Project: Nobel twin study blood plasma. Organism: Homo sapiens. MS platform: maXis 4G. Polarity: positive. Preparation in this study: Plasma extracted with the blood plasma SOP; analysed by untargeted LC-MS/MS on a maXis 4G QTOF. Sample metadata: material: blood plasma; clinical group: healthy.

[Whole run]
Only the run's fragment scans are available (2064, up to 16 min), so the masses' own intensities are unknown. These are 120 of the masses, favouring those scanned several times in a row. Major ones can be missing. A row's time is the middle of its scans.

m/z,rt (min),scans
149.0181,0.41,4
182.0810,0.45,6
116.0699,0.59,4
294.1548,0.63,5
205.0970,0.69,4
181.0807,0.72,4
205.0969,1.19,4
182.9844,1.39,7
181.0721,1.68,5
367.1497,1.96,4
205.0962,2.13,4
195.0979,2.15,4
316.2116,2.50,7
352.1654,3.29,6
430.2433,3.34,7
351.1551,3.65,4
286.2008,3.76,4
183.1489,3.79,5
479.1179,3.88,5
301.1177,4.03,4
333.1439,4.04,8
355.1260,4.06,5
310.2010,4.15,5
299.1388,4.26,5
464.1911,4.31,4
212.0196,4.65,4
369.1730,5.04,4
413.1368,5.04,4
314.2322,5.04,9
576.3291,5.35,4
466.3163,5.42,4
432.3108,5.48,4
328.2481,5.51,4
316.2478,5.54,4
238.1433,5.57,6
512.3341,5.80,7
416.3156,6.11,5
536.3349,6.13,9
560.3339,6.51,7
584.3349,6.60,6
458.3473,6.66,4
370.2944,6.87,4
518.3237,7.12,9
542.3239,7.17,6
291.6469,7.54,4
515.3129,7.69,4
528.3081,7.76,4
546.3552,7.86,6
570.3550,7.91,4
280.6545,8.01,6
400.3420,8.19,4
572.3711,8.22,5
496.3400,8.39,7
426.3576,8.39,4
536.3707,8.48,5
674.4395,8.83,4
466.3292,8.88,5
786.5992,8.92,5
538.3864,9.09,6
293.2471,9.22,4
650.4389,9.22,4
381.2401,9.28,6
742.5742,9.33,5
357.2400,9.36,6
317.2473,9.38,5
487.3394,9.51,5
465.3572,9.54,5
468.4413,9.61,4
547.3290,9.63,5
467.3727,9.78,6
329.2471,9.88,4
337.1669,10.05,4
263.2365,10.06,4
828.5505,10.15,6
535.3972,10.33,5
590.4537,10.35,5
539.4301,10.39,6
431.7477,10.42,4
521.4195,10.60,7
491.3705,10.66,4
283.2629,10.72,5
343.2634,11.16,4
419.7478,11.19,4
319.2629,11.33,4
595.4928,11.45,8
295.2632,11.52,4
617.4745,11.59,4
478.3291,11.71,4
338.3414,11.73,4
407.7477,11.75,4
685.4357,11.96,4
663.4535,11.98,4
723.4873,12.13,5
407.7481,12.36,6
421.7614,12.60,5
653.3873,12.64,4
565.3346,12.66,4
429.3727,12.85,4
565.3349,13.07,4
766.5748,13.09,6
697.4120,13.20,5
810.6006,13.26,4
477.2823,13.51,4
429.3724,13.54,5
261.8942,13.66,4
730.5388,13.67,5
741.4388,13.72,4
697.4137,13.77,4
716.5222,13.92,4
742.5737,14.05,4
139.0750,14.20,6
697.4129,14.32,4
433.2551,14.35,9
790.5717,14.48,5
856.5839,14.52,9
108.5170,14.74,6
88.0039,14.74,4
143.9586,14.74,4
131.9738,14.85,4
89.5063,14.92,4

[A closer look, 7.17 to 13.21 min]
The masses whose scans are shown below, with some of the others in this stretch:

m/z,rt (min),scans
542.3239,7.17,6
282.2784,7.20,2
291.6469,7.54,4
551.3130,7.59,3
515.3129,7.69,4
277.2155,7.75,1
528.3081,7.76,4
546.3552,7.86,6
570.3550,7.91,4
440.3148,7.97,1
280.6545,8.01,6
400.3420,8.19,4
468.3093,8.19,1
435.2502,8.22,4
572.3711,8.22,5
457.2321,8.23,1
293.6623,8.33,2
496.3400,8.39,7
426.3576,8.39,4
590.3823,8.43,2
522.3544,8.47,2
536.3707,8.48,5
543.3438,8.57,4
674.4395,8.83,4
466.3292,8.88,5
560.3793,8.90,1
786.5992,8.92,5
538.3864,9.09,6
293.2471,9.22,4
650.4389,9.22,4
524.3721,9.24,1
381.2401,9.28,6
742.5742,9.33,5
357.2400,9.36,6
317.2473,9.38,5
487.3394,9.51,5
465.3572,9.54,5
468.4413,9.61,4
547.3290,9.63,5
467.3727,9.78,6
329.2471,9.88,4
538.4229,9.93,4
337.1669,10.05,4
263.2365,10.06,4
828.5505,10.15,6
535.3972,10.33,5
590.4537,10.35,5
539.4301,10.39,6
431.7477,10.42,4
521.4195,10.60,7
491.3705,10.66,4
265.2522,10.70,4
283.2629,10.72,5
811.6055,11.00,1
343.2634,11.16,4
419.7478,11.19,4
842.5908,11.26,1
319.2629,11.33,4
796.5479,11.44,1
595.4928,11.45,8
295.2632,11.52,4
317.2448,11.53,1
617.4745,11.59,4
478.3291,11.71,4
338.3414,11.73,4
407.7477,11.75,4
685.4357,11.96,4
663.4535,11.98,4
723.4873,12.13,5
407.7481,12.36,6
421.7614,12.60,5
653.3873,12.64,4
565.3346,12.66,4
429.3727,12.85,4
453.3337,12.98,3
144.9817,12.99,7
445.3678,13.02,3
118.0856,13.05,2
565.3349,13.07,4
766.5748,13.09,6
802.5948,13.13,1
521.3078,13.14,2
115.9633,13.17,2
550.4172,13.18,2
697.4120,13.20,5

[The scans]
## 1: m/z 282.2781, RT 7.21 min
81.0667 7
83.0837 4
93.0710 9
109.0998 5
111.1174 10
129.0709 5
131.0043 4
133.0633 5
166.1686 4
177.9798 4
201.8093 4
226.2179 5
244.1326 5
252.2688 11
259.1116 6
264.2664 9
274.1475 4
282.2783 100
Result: Neutral losses: H2O to 264.2664. Peaks explained: 252.2688 C17H34N+, 111.1174 C8H15+. Ion formula C18H36NO+; adduct and structure open. Possibly formed in the source.

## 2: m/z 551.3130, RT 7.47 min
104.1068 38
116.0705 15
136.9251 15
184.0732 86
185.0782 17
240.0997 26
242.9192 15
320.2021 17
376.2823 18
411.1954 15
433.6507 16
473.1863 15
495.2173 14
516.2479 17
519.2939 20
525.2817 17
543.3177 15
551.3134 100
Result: Small ions: 116.0705 C5H10NO2+, 104.1068 C5H14NO+. Commonly read as 104.1068 (choline), though other structures fit.

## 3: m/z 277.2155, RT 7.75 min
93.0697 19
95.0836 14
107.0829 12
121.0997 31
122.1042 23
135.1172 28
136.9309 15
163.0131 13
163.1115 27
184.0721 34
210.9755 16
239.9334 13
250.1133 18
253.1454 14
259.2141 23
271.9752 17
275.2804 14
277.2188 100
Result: Small ions: 163.1115 C11H15O+, 93.0697 C7H9+.

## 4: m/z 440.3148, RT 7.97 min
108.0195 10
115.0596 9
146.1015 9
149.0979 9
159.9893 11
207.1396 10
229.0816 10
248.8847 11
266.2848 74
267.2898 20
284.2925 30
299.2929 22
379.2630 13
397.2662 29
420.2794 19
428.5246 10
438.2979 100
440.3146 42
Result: Best ion formula, uncertain: C28H42NO3+.

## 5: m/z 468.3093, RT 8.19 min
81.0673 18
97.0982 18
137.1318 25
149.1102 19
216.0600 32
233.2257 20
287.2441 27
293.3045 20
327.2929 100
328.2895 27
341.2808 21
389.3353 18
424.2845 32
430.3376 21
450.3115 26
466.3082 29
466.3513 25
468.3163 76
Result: Small ions: 137.1318 C10H17+.

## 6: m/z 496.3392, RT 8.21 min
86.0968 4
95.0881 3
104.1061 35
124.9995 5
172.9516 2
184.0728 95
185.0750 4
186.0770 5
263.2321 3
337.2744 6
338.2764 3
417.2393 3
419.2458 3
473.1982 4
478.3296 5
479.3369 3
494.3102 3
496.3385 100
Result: Level 3: LPC 16:0 | C24H50NO7P | [M+H]+. The spectrum gives chain length, not branching or attachment site.

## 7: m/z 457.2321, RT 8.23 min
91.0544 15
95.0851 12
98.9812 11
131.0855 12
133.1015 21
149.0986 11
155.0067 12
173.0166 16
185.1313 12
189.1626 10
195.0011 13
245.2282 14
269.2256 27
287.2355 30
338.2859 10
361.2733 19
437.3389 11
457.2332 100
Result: Ion formula C21H39NaO7P+; adduct and structure open. Another ion of the same compound would help confirm this.

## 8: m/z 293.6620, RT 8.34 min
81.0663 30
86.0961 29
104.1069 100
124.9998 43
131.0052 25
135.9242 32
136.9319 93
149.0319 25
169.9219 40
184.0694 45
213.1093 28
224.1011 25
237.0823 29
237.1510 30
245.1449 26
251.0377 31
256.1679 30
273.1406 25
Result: Small ions: 86.0961 C5H12N+. Commonly read as 86.0961 (leucine or isoleucine immonium), though other structures fit.

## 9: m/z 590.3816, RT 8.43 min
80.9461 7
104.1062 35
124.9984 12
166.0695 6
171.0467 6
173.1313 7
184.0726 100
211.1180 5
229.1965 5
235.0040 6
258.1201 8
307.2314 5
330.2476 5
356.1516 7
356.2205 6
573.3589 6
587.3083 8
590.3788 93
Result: Likely the lipid PC 22:2 (C30H56NO8P, [M+H]+). Confidence 0.74.

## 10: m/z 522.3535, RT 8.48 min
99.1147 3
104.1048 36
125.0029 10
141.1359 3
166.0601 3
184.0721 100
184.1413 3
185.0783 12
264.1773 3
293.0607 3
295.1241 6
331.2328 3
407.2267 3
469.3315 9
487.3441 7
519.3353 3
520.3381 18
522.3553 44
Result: Ion formula C26H53NO7P+; adduct and structure open. This scan alone may not settle the call. Confidence 0.97.

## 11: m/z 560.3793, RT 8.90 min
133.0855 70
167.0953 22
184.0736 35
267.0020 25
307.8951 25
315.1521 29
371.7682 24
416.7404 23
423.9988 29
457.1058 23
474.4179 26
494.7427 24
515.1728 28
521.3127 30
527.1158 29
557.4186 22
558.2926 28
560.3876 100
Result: Small ions: 133.0855 C6H13O3+. Commonly read as 133.0855 (polyethylene glycol unit), though other structures fit.

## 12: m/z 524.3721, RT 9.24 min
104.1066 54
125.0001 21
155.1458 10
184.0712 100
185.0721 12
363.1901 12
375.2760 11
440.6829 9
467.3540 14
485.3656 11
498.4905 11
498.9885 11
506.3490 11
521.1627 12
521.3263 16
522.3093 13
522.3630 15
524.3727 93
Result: Small ions: 104.1066 C5H14NO+. Commonly read as 104.1066 (choline), though other structures fit.

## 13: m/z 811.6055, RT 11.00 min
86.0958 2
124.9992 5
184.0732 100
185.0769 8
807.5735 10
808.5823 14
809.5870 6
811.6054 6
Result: Likely the lipid PC 38:4 (C46H84NO8P, [M+H]+). What was isolated is the M+1 isotope of that ion. Confidence 0.77.

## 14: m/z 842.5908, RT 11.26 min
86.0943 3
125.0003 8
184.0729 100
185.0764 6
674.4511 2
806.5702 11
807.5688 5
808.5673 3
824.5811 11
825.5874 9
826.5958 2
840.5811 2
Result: Neutral losses: H2O to 824.5811, 2 H2O to 806.5702. Likely the lipid PC 38:4;O2 (C46H84NO10P, [M+H]+). Confidence 0.75.

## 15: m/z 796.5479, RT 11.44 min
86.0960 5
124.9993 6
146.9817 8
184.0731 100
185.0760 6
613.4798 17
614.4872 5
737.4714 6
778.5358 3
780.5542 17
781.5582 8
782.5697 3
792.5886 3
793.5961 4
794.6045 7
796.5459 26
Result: Best ion formula, uncertain: C42H80NNaO9P+. Confidence 0.64.

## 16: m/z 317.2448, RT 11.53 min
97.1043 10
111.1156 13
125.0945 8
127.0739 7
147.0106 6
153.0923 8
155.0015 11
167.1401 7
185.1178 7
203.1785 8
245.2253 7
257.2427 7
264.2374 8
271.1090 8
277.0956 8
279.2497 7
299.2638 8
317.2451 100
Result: A weak lead: FA 18:2 methyl ester, C19H34O2, [M+Na]+.

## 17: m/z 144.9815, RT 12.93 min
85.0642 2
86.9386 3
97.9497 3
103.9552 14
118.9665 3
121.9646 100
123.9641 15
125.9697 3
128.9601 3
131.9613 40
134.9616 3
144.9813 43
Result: Reads as inorganic or metal-containing ion. Confidence 0.80.

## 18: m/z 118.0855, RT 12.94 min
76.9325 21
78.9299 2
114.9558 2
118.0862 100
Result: Best ion formula, uncertain: C5H12NO2+. This scan alone may not settle the call.

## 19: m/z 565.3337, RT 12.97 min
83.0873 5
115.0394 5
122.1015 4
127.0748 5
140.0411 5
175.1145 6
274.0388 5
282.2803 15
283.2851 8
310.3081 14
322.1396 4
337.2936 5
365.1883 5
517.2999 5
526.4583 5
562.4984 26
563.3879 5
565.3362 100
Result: Small ions: 127.0748 C7H11O2+, 115.0394 C5H7O3+.

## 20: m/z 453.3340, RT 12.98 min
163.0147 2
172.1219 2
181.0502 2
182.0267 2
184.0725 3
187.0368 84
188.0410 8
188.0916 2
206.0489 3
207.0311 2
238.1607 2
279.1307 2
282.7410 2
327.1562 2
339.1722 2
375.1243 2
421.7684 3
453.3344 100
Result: Best ion formula, uncertain: C28H46NaO3+. Another ion of the same compound would help confirm this. Confidence 0.84.

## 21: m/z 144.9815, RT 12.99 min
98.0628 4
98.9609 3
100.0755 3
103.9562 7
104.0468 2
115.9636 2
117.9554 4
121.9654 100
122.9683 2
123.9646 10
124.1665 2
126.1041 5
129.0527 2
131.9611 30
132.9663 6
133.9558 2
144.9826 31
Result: Reads as inorganic or metal-containing ion. Confidence 0.80.

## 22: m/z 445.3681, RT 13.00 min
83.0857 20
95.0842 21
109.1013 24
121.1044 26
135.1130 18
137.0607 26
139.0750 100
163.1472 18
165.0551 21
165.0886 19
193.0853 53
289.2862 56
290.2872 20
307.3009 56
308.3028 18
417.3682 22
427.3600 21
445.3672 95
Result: Ion formula C29H49O3+; adduct and structure open. This scan alone may not settle the call.

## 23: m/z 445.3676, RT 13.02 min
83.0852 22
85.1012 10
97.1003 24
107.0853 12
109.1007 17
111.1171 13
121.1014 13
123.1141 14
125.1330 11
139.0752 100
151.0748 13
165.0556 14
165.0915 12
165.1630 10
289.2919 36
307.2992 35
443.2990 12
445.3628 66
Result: Small ions: 121.1014 C9H13+, 111.1171 C8H15+, 109.1007 C8H13+, 97.1003 C7H13+, 83.0852 C6H11+.

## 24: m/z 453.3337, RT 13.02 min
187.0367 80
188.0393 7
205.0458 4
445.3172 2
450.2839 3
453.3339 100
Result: Best ion formula, uncertain: C28H46NaO3+. Another ion of the same compound would help confirm this. Confidence 0.78.

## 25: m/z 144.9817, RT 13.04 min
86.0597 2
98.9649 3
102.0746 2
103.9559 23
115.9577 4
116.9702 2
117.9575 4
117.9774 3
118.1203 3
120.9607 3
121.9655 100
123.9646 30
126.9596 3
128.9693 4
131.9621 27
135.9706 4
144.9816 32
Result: Reads as inorganic or metal-containing ion. Confidence 0.80.

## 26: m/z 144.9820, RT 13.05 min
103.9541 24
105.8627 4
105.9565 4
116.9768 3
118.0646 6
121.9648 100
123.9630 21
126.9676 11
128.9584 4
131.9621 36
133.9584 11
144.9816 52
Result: Reads as inorganic or metal-containing ion. Confidence 0.80.

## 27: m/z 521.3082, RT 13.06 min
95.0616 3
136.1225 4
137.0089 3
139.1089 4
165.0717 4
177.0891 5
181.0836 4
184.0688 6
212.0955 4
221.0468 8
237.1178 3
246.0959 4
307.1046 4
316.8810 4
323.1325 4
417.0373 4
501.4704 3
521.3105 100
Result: Reads as siloxane background ion. This scan alone may not settle the call. Confidence 0.93.

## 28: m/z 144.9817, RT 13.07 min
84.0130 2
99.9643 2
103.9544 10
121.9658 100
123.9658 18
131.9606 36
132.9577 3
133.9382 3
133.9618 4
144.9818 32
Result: Reads as inorganic or metal-containing ion. Confidence 0.80.

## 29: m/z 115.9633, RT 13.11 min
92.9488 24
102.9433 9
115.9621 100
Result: Reads as inorganic or metal-containing ion. This scan alone may not settle the call. Confidence 0.78.

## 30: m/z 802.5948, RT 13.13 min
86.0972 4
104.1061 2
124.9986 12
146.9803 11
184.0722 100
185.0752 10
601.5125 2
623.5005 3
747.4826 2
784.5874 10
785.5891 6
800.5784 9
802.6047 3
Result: Likely the lipid PC 36:2;O (C44H84NO9P, [M+H]+). This scan alone may not settle the call. Confidence 0.84.

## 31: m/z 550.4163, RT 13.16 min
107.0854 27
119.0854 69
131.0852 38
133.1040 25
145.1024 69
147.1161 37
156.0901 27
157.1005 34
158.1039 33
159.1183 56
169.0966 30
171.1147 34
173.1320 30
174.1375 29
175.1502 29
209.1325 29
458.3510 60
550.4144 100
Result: Small ions: 169.0966 C8H13N2O2+, 157.1005 C12H13+, 147.1161 C11H15+, 131.0852 C10H11+, 119.0854 C9H11+.

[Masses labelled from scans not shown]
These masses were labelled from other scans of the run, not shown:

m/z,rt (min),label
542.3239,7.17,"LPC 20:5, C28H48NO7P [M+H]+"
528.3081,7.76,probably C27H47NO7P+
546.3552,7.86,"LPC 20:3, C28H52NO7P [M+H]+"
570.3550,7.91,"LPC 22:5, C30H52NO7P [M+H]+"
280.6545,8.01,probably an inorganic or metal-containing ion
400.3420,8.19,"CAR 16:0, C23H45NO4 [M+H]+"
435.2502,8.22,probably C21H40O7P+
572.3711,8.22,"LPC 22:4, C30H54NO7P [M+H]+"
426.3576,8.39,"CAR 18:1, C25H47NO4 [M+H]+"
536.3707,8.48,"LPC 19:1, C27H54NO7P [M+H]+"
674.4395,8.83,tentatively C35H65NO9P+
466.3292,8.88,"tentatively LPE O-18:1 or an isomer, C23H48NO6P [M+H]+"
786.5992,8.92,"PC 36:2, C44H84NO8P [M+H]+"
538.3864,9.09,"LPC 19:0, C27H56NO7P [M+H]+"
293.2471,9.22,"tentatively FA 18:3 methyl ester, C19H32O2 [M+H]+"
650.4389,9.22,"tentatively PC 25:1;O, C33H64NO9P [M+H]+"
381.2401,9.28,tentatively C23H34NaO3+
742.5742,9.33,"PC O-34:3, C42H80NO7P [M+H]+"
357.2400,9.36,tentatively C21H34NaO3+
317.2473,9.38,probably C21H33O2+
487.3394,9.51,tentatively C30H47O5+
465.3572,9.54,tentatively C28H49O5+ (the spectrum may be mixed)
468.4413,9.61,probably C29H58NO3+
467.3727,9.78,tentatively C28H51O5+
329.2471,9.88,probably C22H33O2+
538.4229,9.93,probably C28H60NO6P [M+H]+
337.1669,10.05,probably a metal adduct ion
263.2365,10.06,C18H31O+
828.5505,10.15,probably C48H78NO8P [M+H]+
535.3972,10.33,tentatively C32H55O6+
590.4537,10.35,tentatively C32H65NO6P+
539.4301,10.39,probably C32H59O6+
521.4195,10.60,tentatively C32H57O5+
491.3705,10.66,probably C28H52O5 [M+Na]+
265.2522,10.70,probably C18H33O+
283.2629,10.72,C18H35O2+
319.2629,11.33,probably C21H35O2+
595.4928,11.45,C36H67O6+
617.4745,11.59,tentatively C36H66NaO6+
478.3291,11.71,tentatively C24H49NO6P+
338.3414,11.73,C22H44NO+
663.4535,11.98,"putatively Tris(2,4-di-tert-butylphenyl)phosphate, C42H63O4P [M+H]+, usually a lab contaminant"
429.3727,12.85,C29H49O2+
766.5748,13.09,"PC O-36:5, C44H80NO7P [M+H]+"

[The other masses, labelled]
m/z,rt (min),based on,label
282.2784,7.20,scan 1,probably C18H36NO+
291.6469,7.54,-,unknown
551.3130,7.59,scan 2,unknown
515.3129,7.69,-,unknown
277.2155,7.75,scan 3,unknown
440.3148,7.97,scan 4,tentatively C28H42NO3+
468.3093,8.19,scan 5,unknown
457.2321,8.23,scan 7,probably C21H39NaO7P+
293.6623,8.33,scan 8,unknown
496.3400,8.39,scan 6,"LPC 16:0, C24H50NO7P [M+H]+"
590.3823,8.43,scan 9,"likely PC 22:2, C30H56NO8P [M+H]+"
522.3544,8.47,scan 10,probably C26H53NO7P+
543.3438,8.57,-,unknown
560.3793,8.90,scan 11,unknown
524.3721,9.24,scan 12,unknown
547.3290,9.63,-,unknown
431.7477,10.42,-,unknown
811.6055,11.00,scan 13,perhaps an isotope peak of C46H85NO8P+
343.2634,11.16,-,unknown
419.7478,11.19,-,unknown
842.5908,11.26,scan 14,"likely PC 38:4;O2, C46H84NO10P [M+H]+"
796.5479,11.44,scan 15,tentatively C42H80NNaO9P+
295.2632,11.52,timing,probably [M+H]+ of the molecule that gives 317.2448 (tentatively FA 18:2 methyl ester)
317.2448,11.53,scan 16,"tentatively FA 18:2 methyl ester, C19H34O2 [M+Na]+"
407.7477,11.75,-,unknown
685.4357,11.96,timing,"probably [M+Na]+ of the molecule that gives 663.4535 (putatively Tris(2,4-di-tert-butylphenyl)phosphate), usually a lab contaminant"
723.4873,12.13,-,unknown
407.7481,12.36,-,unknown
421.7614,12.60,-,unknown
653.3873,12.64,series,"likely a PEG-type polymer or detergent, one of a series 44.026 Da apart in neutral mass"
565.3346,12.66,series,"likely a PEG-type polymer or detergent, one of a series 44.026 Da apart in neutral mass"
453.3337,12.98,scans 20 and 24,tentatively C28H46NaO3+
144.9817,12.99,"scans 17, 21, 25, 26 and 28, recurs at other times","probably an inorganic or metal-containing ion (perhaps background, or a peak's tail)"
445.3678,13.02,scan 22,probably C29H49O3+
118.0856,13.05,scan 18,tentatively C5H12NO2+
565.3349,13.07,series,"likely a PEG-type polymer or detergent, one of a series 44.026 Da apart in neutral mass"
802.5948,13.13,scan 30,"likely PC 36:2;O, C44H84NO9P [M+H]+"
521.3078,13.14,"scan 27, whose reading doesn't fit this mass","likely a PEG-type polymer or detergent, one of a series 44.026 Da apart in neutral mass"
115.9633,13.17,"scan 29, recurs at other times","probably an inorganic or metal-containing ion (perhaps background, or a peak's tail)"
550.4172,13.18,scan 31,unknown
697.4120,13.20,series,"likely a PEG-type polymer or detergent, one of a series 44.026 Da apart in neutral mass"

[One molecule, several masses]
- At 11.53 min, 2 masses probably come from one molecule, tentatively FA 18:2 methyl ester (C19H34O2): 317.2448 [M+Na]+ and 295.2632 [M+H]+.
- At 11.98 min, 2 masses probably come from one molecule, putatively Tris(2,4-di-tert-butylphenyl)phosphate (C42H63O4P), usually a lab contaminant: 663.4535 [M+H]+ and 685.4357 [M+Na]+.